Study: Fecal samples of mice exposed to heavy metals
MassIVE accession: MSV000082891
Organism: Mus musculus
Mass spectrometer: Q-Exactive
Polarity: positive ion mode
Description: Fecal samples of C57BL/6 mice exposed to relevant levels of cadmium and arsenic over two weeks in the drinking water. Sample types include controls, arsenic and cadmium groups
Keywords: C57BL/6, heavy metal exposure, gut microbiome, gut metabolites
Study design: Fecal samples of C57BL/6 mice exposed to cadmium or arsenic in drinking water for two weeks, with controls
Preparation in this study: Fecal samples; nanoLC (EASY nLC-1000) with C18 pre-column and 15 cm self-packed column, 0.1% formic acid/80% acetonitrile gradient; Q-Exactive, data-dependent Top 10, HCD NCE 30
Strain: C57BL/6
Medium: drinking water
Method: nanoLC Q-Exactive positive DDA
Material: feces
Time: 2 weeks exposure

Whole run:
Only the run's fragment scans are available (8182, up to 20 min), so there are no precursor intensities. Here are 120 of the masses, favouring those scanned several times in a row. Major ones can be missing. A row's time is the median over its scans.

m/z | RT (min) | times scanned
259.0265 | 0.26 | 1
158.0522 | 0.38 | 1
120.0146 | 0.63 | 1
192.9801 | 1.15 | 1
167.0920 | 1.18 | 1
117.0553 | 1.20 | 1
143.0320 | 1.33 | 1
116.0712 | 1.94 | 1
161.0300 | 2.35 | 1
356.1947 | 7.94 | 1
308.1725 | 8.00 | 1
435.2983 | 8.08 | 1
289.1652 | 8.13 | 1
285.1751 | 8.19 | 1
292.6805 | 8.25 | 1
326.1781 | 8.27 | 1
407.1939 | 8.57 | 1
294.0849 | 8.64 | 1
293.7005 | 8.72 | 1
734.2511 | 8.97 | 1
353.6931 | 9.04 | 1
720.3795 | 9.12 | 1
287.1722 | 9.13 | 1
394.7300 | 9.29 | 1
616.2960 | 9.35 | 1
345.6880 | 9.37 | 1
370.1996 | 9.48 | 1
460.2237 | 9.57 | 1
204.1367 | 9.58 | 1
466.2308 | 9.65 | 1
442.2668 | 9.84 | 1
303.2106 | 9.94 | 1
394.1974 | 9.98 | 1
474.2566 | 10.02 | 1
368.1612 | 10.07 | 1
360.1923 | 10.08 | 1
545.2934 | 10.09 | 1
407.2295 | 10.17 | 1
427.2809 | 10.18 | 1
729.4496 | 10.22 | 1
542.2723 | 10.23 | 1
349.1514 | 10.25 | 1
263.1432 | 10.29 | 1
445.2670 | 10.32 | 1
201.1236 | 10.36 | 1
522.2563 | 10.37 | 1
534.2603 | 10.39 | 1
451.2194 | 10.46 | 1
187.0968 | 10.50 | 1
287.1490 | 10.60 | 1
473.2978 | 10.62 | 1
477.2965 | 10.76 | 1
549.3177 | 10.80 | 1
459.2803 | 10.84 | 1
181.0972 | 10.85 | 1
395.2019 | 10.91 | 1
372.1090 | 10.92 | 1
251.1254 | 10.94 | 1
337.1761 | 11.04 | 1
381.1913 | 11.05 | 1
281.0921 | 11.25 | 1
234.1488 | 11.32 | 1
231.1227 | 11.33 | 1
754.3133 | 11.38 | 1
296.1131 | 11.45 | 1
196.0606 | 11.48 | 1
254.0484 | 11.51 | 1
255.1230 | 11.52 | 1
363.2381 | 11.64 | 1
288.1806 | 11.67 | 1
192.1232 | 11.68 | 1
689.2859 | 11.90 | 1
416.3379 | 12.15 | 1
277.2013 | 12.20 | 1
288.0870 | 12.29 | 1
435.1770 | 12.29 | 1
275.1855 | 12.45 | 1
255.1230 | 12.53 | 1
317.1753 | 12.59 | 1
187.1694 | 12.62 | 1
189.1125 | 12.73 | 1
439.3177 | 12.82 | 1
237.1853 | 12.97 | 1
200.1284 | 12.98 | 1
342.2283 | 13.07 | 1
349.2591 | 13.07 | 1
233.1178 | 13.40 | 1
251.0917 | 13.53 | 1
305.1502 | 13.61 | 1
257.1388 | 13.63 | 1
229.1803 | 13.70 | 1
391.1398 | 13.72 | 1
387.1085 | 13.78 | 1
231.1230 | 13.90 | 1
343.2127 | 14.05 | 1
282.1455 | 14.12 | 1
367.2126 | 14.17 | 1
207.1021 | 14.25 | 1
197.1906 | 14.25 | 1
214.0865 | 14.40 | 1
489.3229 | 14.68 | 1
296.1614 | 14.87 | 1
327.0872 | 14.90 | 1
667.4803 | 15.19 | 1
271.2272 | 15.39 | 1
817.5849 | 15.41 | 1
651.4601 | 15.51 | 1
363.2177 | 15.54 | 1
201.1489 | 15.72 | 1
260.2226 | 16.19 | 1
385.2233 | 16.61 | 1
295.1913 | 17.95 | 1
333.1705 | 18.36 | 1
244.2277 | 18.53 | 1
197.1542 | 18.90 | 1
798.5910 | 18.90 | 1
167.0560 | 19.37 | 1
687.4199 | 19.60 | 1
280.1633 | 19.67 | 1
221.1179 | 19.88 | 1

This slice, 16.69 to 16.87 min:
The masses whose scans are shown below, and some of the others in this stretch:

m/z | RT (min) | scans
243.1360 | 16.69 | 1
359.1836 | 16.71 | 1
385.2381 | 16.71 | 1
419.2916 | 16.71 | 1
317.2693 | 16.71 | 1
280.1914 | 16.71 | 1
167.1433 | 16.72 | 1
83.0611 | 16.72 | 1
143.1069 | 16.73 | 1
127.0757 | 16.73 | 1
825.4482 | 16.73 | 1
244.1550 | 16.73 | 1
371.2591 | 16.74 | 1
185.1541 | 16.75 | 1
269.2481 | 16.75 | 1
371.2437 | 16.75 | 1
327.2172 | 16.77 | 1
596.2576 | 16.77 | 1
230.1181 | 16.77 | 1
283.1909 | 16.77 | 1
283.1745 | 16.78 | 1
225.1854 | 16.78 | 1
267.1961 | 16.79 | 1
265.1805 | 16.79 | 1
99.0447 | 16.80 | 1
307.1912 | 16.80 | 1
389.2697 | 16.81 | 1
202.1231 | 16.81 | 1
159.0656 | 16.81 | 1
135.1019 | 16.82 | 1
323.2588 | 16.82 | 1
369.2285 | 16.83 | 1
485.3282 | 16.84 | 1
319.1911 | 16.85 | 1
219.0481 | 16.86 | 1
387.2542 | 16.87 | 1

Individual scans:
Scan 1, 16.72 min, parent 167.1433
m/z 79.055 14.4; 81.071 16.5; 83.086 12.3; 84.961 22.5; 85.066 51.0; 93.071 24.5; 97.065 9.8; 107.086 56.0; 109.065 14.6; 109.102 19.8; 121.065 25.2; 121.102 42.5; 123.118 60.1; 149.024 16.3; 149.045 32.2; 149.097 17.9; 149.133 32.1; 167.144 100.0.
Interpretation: Ion formula C11H19O+; adduct and structure open.
Fragment ions:
79.055: C6H7+ loss of C5H12O
81.071: C6H9+ loss of C5H10O
83.086: C6H11+ loss of C5H8O
85.066: C5H9O+ loss of C6H10
93.071: C7H9+ loss of C4H10O
97.065: C6H9O+ loss of C5H10
107.086: C8H11+ loss of C3H8O
109.065: C7H9O+ loss of C4H10
109.102: C8H13+ loss of C3H6O
121.102: C9H13+ loss of C2H6O
123.118: C9H15+ loss of C2H4O
149.133: C11H17+ loss of H2O
167.144: precursor

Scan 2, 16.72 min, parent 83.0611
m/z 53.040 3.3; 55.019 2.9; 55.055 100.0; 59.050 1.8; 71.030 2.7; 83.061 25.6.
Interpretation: C4H7N2+; most likely C4H6N2 as [M+H]+. No structure assigned.

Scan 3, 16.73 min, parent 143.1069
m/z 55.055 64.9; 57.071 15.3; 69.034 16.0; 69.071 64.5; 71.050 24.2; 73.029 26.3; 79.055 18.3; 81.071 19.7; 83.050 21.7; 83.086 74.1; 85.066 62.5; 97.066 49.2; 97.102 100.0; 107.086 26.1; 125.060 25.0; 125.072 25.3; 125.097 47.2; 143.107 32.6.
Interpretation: C8H15O2+; most likely C8H14O2 as [M+H]+. No structure assigned.
Fragment ions:
55.055: C4H7+ loss of C4H8O2
57.071: C4H9+ loss of C4H6O2
69.034: C4H5O+ loss of C4H10O
69.071: C5H9+ loss of C3H6O2
71.050: C4H7O+ loss of C4H8O
73.029: C3H5O2+ loss of C5H10
79.055: C6H7+
81.071: C6H9+ loss of C2H6O2
83.050: C5H7O+ loss of C3H8O
83.086: C6H11+ loss of C2H4O2
85.066: C5H9O+ loss of C3H6O
97.066: C6H9O+ loss of C2H6O
97.102: C7H13+ loss of CH2O2
107.086: C8H11+ loss of 2 H2O
125.097: C8H13O+ loss of H2O
143.107: precursor

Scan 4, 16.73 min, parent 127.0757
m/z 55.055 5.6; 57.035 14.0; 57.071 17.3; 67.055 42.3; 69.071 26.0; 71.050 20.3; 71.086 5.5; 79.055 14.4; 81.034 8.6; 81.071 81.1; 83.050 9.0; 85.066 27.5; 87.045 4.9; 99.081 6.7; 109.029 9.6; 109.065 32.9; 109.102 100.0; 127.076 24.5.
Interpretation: Ion formula C7H11O2+; adduct and structure open.
Fragment ions:
55.055: C4H7+ loss of C3H4O2
57.035: C3H5O+ loss of C4H6O
57.071: C4H9+ loss of C3H2O2
67.055: C5H7+ loss of C2H4O2
69.071: C5H9+ loss of C2H2O2
71.050: C4H7O+ loss of C3H4O
71.086: C5H11+ loss of C2O2
79.055: C6H7+ loss of CH4O2
81.034: C5H5O+ loss of C2H6O
81.071: C6H9+ loss of CH2O2
83.050: C5H7O+ loss of C2H4O
85.066: C5H9O+ loss of C2H2O
87.045: C4H7O2+ loss of C3H4
99.081: C6H11O+ loss of CO
109.065: C7H9O+ loss of H2O
127.076: precursor

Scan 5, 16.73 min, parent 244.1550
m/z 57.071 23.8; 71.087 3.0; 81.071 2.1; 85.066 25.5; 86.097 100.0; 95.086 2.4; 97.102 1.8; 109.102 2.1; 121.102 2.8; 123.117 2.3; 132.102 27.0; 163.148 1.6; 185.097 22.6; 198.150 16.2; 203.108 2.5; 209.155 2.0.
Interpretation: Ion formula C12H22NO4+; adduct and structure open. Likely class: Carboxylic acids and derivatives.
Fragment ions:
57.071: C4H9+
85.066: C5H9O+
86.097: C5H12N+
132.102: C6H14NO2+
198.150: C11H20NO2+ loss of CH2O2

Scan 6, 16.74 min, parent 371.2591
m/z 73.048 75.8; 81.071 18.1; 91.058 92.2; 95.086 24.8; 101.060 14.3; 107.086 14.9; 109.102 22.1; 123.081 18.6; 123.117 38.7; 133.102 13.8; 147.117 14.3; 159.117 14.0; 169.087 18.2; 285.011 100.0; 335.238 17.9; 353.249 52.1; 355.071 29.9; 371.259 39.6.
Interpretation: C24H35O3+; most likely C24H38O5 as [M+H-2H2O]+. No structure assigned.
Fragment ions:
81.071: C6H9+
95.086: C7H11+
101.060: C5H9O2+
107.086: C8H11+
109.102: C8H13+
123.081: C8H11O+
123.117: C9H15+
133.102: C10H13+
147.117: C11H15+
159.117: C12H15+
169.087: C9H13O3+
335.238: C24H31O+ loss of 2 H2O
353.249: C24H33O2+ loss of H2O
371.259: precursor

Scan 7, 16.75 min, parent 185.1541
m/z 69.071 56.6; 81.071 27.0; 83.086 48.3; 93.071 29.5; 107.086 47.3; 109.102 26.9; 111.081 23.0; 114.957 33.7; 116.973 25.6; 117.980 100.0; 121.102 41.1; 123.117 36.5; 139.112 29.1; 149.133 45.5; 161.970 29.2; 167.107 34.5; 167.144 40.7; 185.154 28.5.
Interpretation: C11H21O2+; most likely C11H20O2 as [M+H]+. No structure assigned.
Fragment ions:
69.071: C5H9+
81.071: C6H9+
83.086: C6H11+
93.071: C7H9+
107.086: C8H11+
109.102: C8H13+ loss of C3H8O2
111.081: C7H11O+ loss of C4H10O
121.102: C9H13+
123.117: C9H15+ loss of C2H6O2
139.112: C9H15O+ loss of C2H6O
149.133: C11H17+ loss of 2 H2O
167.144: C11H19O+ loss of H2O
185.154: precursor

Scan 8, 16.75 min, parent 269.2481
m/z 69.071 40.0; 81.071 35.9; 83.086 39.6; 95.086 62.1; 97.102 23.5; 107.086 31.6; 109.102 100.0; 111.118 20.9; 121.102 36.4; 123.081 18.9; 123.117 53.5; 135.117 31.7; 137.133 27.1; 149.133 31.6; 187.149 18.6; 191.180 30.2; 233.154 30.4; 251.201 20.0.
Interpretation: C17H33O2+; most likely C17H32O2 as [M+H]+. No structure assigned.
Fragment ions:
69.071: C5H9+
81.071: C6H9+
83.086: C6H11+
95.086: C7H11+
97.102: C7H13+
107.086: C8H11+
109.102: C8H13+
111.118: C8H15+
121.102: C9H13+
123.081: C8H11O+
123.117: C9H15+
135.117: C10H15+
137.133: C10H17+
191.180: C14H23+
Candidates for C17H32O2 [M+H]+, with the chance of each:
CC(O)CC1C(C)(O)CCC2C(C)(C)CCCC21C: 16%
other: 84%

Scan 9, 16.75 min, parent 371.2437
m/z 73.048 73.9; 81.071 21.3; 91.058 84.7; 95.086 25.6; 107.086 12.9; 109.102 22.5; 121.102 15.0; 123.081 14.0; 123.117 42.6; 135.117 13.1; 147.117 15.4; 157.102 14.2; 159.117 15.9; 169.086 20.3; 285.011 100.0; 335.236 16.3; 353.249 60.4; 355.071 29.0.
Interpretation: Best ion formula, uncertain: C20H35O6+. This ion alone may not settle the call. Some main peaks are unassigned, so the spectrum may be mixed.

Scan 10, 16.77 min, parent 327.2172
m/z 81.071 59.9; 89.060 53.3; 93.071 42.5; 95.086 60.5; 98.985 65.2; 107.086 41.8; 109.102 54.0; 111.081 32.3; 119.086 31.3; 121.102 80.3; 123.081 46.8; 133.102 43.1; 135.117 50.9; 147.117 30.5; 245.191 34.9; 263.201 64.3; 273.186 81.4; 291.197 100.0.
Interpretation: C18H31O5+; most likely C18H30O5 as [M+H]+. No structure assigned.
Fragment ions:
81.071: C6H9+
93.071: C7H9+
95.086: C7H11+
107.086: C8H11+
109.102: C8H13+
111.081: C7H11O+
119.086: C9H11+
121.102: C9H13+
123.081: C8H11O+
133.102: C10H13+
135.117: C10H15+
147.117: C11H15+
245.191: C17H25O+
263.201: C17H27O2+ loss of CH2O2 + H2O
273.186: C18H25O2+ loss of 3 H2O
291.197: C18H27O3+ loss of 2 H2O

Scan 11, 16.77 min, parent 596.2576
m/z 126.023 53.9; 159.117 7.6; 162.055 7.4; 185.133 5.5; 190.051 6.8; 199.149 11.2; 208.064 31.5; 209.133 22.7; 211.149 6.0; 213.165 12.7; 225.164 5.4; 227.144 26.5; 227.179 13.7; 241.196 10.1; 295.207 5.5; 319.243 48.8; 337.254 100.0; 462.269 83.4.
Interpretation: Tentatively 3-Sulfocholyltaurine, CC(CCC(=O)NCCS(=O)(=O)O)C1CCC2C3C(O)CC4CC(OS(=O)(=O)O)CCC4(C)C3CC(O)C12C or a related isomer (C26H45NO10S2, [M+H]+).
Fragment ions:
126.023: C2H8NO3S+
159.117: C12H15+
162.055: C9H8NO2+
185.133: C14H17+
190.051: C10H8NO3+
199.149: C15H19+
209.133: C16H17+
211.149: C16H19+
213.165: C16H21+
225.164: C17H21+
227.144: C16H19O+
241.196: C18H25+
295.207: C21H27O+
319.243: C24H31+
337.254: C24H33O+
Candidates for C26H45NO10S2 [M+H]+, with the chance of each:
3-Sulfocholyltaurine, CC(CCC(=O)NCCS(=O)(=O)O)C1CCC2C3C(O)CC4CC(OS(=O)(=O)O)CCC4(C)C3CC(O)C12C: 40%
CC(CCC(=O)NCCS(=O)(=O)O)C1CCC2C3C(OS(=O)(=O)O)CC4CC(O)CCC4(C)C3CC(O)C12C: 13%
CC(CCC(=O)NCCS(=O)(=O)O)C1CCC2C3C(OS(=O)(=O)O)C(O)C4CC(O)CCC4(C)C3CCC12C: 6%
other: 41%

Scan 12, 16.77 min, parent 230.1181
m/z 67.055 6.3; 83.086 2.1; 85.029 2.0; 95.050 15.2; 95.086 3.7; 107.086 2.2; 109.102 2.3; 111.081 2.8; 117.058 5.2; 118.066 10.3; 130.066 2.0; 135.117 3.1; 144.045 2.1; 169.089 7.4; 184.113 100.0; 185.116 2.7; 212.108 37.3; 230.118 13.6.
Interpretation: C14H16NO2+; most likely C14H15NO2 as [M+H]+. No structure assigned.
Fragment ions:
67.055: C5H7+
95.050: C6H7O+
118.066: C8H8N+
184.113: C13H14N+ loss of CH2O2
212.108: C14H14NO+ loss of H2O
230.118: precursor
Candidates for C14H15NO2 [M+H]+, with the chance of each:
CC1(C)CC1(C(=O)O)c1c[nH]c2ccccc12: 7%
CC1(C)CC1(C(=O)O)c1cc2ccccc2[nH]1: 4%
other: 89%

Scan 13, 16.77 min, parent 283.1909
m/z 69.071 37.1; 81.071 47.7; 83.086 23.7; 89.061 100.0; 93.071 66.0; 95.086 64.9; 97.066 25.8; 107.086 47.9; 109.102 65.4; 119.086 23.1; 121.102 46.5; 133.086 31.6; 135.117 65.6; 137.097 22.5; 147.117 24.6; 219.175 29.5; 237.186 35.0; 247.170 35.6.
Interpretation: C16H27O4+; most likely C16H26O4 as [M+H]+. No structure assigned.
Fragment ions:
69.071: C5H9+
81.071: C6H9+
83.086: C6H11+
93.071: C7H9+
95.086: C7H11+
97.066: C6H9O+
107.086: C8H11+
109.102: C8H13+
119.086: C9H11+
121.102: C9H13+
135.117: C10H15+
137.097: C9H13O+
147.117: C11H15+
219.175: C15H23O+ loss of CH2O2 + H2O
237.186: C15H25O2+ loss of CH2O2
247.170: C16H23O2+ loss of 2 H2O

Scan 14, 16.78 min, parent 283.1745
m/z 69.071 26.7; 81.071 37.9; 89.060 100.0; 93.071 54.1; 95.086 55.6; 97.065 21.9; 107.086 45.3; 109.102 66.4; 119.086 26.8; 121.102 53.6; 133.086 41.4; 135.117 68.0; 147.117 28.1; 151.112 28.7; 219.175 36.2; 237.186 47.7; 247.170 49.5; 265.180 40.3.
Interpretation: Best ion formula, uncertain: C12H27O7+. This scan alone may not settle the call.
Fragment ions:
69.071: C5H9+
81.071: C6H9+
89.060: C4H9O2+
93.071: C7H9+
95.086: C7H11+
97.065: C6H9O+
107.086: C8H11+
109.102: C8H13+
119.086: C9H11+
121.102: C9H13+
133.086: C6H13O3+
135.117: C10H15+
147.117: C11H15+
151.112: C10H15O+
Candidates for C12H26O7 [M+H]+, with the chance of each:
Hexaethylene glycol, OCCOCCOCCOCCOCCOCCO: 13%
other: 87%

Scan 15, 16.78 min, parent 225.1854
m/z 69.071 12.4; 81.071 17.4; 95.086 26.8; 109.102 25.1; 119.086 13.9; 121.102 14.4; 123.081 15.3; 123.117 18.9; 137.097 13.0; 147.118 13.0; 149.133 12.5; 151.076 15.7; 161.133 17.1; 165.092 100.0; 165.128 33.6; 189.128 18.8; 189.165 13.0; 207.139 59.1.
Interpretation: Ion formula C14H25O2+; adduct and structure open.
Fragment ions:
69.071: C5H9+
81.071: C6H9+
95.086: C7H11+
109.102: C8H13+
119.086: C9H11+
121.102: C9H13+
123.081: C8H11O+
123.117: C9H15+
137.097: C9H13O+ loss of C5H12O
147.118: C11H15+
149.133: C11H17+ loss of C3H8O2
161.133: C12H17+
165.128: C11H17O+ loss of C3H8O
189.165: C14H21+ loss of 2 H2O

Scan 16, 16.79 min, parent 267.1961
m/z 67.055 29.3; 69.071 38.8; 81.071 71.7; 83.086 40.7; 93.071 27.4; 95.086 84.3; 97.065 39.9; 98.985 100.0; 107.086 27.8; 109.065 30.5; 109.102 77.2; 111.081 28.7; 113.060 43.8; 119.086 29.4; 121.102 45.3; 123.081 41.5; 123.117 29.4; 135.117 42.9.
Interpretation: Ion formula C16H27O3+; adduct and structure open.
Fragment ions:
67.055: C5H7+
69.071: C5H9+
81.071: C6H9+
83.086: C6H11+
93.071: C7H9+
95.086: C7H11+
97.065: C6H9O+
107.086: C8H11+
109.065: C7H9O+
109.102: C8H13+
111.081: C7H11O+
113.060: C6H9O2+
119.086: C9H11+
121.102: C9H13+
123.081: C8H11O+
123.117: C9H15+
135.117: C10H15+

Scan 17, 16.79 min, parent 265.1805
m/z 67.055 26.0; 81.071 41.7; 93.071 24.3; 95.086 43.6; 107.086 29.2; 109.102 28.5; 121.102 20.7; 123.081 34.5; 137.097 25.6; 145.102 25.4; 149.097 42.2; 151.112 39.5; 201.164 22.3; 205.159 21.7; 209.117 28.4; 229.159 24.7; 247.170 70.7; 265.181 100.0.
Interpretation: Ion formula C16H25O3+; adduct and structure open.
Fragment ions:
67.055: C5H7+
81.071: C6H9+
93.071: C7H9+
95.086: C7H11+
107.086: C8H11+
109.102: C8H13+
121.102: C9H13+
123.081: C8H11O+
137.097: C9H13O+
145.102: C11H13+
149.097: C10H13O+
151.112: C10H15O+
201.164: C15H21+ loss of CH2O2 + H2O
205.159: C14H21O+ loss of C2H4O2
209.117: C12H17O3+ loss of C4H8
229.159: C16H21O+ loss of 2 H2O
247.170: C16H23O2+ loss of H2O
265.181: precursor

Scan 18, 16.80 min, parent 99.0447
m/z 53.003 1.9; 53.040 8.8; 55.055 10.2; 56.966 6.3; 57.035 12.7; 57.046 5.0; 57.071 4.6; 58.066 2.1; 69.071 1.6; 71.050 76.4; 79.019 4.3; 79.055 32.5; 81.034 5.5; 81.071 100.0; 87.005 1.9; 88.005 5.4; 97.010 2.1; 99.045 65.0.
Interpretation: Best ion formula, uncertain: C5H7O2+.

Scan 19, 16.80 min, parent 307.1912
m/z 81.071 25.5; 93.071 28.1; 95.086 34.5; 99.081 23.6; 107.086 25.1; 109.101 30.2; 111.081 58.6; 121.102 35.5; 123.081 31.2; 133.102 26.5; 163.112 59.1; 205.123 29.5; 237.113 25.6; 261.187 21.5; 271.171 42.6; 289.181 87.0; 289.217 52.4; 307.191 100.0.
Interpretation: Ion formula C18H27O4+; adduct and structure open.
Fragment ions:
81.071: C6H9+
93.071: C7H9+
95.086: C7H11+
99.081: C6H11O+
107.086: C8H11+
109.101: C8H13+
111.081: C7H11O+
121.102: C9H13+
123.081: C8H11O+
133.102: C10H13+
163.112: C11H15O+
205.123: C13H17O2+
237.113: C13H17O4+ loss of C5H10
261.187: C17H25O2+ loss of CH2O2
271.171: C18H23O2+ loss of 2 H2O
289.181: C18H25O3+ loss of H2O
307.191: precursor

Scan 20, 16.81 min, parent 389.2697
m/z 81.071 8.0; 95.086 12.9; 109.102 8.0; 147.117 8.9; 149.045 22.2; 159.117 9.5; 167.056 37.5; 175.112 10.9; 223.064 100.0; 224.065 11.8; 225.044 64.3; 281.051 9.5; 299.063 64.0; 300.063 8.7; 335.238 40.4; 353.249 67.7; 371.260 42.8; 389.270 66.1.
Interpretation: Likely siloxane background ion.

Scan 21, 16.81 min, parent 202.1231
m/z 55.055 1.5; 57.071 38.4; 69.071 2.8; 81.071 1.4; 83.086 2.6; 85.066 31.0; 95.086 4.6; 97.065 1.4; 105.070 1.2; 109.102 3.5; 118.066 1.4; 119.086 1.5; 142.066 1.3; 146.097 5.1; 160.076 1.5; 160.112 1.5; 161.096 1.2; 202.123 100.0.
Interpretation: C13H16NO+; most likely C13H15NO as [M+H]+. No structure assigned.
Fragment ions:
57.071: C4H9+
69.071: C5H9+
83.086: C6H11+
85.066: C5H9O+
95.086: C7H11+
109.102: C8H13+ loss of C5H3NO
146.097: C10H12N+ loss of C3H4O
202.123: precursor

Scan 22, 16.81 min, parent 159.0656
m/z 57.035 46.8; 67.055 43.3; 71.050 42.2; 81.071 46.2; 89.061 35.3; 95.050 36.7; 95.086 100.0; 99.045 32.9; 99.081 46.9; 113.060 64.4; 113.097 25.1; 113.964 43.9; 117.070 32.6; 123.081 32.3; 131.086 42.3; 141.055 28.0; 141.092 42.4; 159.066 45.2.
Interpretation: Ion formula C7H11O4+; adduct and structure open.
Fragment ions:
57.035: C3H5O+
67.055: C5H7+ loss of C2H4O4
71.050: C4H7O+ loss of C3H4O3
81.071: C6H9+ loss of CH2O4
89.061: C4H9O2+ loss of C3H2O2
95.050: C6H7O+ loss of CH2O2 + H2O
99.045: C5H7O2+ loss of C2H4O2
113.060: C6H9O2+ loss of CH2O2
141.055: C7H9O3+ loss of H2O
159.066: precursor

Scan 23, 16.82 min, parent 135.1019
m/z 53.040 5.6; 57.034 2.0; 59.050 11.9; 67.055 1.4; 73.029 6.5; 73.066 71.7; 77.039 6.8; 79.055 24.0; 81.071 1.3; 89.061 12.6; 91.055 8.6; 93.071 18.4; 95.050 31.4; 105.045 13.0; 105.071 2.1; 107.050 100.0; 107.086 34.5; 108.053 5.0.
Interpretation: Ion formula C6H15O3+; adduct and structure open.

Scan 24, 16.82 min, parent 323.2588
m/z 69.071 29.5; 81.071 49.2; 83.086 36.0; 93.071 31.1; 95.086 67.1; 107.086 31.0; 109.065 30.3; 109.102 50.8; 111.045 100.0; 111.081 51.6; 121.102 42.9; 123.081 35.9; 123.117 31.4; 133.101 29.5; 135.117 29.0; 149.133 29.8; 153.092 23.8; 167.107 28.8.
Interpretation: Ion formula C20H35O3+; adduct and structure open.
Fragment ions:
69.071: C5H9+
81.071: C6H9+
83.086: C6H11+
93.071: C7H9+
95.086: C7H11+
107.086: C8H11+
109.065: C7H9O+
109.102: C8H13+
111.045: C6H7O2+
111.081: C7H11O+
121.102: C9H13+
123.081: C8H11O+
123.117: C9H15+
133.101: C10H13+
135.117: C10H15+
149.133: C11H17+
153.092: C9H13O2+
167.107: C10H15O2+

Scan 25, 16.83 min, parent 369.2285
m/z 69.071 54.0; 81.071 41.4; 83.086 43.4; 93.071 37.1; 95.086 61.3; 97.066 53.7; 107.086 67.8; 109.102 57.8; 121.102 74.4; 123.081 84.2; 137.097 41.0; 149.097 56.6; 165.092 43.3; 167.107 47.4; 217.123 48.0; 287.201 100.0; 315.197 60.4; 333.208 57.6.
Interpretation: Best ion formula, uncertain: C20H33O6+.
Fragment ions:
69.071: C5H9+
81.071: C6H9+
83.086: C6H11+
93.071: C7H9+
95.086: C7H11+
97.066: C6H9O+
107.086: C8H11+
109.102: C8H13+
121.102: C9H13+
123.081: C8H11O+
137.097: C9H13O+
149.097: C10H13O+
165.092: C10H13O2+
167.107: C10H15O2+
287.201: C19H27O2+
315.197: C20H27O3+ loss of 3 H2O
333.208: C20H29O4+ loss of 2 H2O

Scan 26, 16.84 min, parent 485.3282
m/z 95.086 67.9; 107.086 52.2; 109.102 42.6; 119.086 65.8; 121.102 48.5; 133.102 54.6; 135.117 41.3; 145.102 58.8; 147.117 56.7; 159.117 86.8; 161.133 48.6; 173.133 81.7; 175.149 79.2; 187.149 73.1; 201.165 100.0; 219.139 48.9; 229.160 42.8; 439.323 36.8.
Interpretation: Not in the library, but it fragments like ilexgeninA (CC1CCC2(C(=O)O)CCC3(C)C(=CCC4C5(C)CCC(O)C(C)(C(=O)O)C5CCC43C)C2C1(C)O) offset by -18.0106 = -H2O. 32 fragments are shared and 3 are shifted. That gives C30H45O5+. Probably water lost: an anhydro form, or an in-source dehydration ion of the same compound; the site is not known. The scaffold is a hypothesis.
Fragment ions:
95.086: C7H11+
107.086: C8H11+
109.102: C8H13+
119.086: C9H11+
121.102: C9H13+
133.102: C10H13+
135.117: C10H15+
145.102: C11H13+
147.117: C11H15+
159.117: C12H15+
161.133: C12H17+
173.133: C13H17+
175.149: C13H19+
187.149: C14H19+
201.165: C15H21+
219.139: C14H19O2+
229.160: C16H21O+
439.323: C29H43O3+ loss of CH2O2

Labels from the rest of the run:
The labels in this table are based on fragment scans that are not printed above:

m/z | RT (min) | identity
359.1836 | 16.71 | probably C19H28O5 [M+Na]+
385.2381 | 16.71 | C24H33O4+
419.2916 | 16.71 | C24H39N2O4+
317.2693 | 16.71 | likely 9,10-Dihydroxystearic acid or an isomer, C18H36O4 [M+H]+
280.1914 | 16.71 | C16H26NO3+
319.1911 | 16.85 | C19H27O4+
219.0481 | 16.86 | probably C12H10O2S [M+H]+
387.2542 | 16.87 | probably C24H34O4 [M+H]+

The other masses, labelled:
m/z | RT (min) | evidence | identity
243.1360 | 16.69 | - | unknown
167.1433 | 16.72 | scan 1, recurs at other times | C11H19O+ (perhaps background, or a peak's tail)
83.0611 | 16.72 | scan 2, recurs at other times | probably C4H6N2 [M+H]+ (perhaps background, or a peak's tail)
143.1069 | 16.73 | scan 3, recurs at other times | probably C8H14O2 [M+H]+ (perhaps background, or a peak's tail)
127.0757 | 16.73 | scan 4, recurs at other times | C7H11O2+ (perhaps background, or a peak's tail)
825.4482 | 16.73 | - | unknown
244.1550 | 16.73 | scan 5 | C12H22NO4+
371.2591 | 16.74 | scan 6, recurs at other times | probably C24H38O5 [M+H-2H2O]+ (perhaps background, or a peak's tail)
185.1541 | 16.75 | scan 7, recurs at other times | probably C11H20O2 [M+H]+ (perhaps background, or a peak's tail)
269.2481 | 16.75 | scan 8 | probably C17H32O2 [M+H]+
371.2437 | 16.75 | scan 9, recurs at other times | tentatively C20H35O6+ (the spectrum may be mixed) (perhaps background, or a peak's tail)
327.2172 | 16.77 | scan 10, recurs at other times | probably C18H30O5 [M+H]+ (perhaps background, or a peak's tail)
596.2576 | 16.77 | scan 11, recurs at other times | tentatively 3-Sulfocholyltaurine or an isomer, C26H45NO10S2 [M+H]+ (perhaps background, or a peak's tail)
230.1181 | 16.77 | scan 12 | probably C14H15NO2 [M+H]+
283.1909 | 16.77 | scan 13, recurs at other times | probably C16H26O4 [M+H]+ (perhaps background, or a peak's tail)
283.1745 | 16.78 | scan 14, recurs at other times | tentatively C12H27O7+ (perhaps background, or a peak's tail)
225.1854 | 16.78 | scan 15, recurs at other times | C14H25O2+ (perhaps background, or a peak's tail)
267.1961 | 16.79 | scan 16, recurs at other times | C16H27O3+ (perhaps background, or a peak's tail)
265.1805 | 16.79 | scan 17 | C16H25O3+
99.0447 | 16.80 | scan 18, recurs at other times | tentatively C5H7O2+ (perhaps background, or a peak's tail)
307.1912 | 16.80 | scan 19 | C18H27O4+
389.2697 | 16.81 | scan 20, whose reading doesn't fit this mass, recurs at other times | unknown (perhaps background, or a peak's tail)
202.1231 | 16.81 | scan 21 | probably C13H15NO [M+H]+
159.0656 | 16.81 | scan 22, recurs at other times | C7H11O4+ (perhaps background, or a peak's tail)
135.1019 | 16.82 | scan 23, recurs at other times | probably C6H15O3+ (perhaps background, or a peak's tail)
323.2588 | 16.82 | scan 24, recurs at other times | C20H35O3+ (perhaps background, or a peak's tail)
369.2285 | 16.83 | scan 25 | tentatively C20H33O6+
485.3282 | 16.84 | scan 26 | C30H45O5+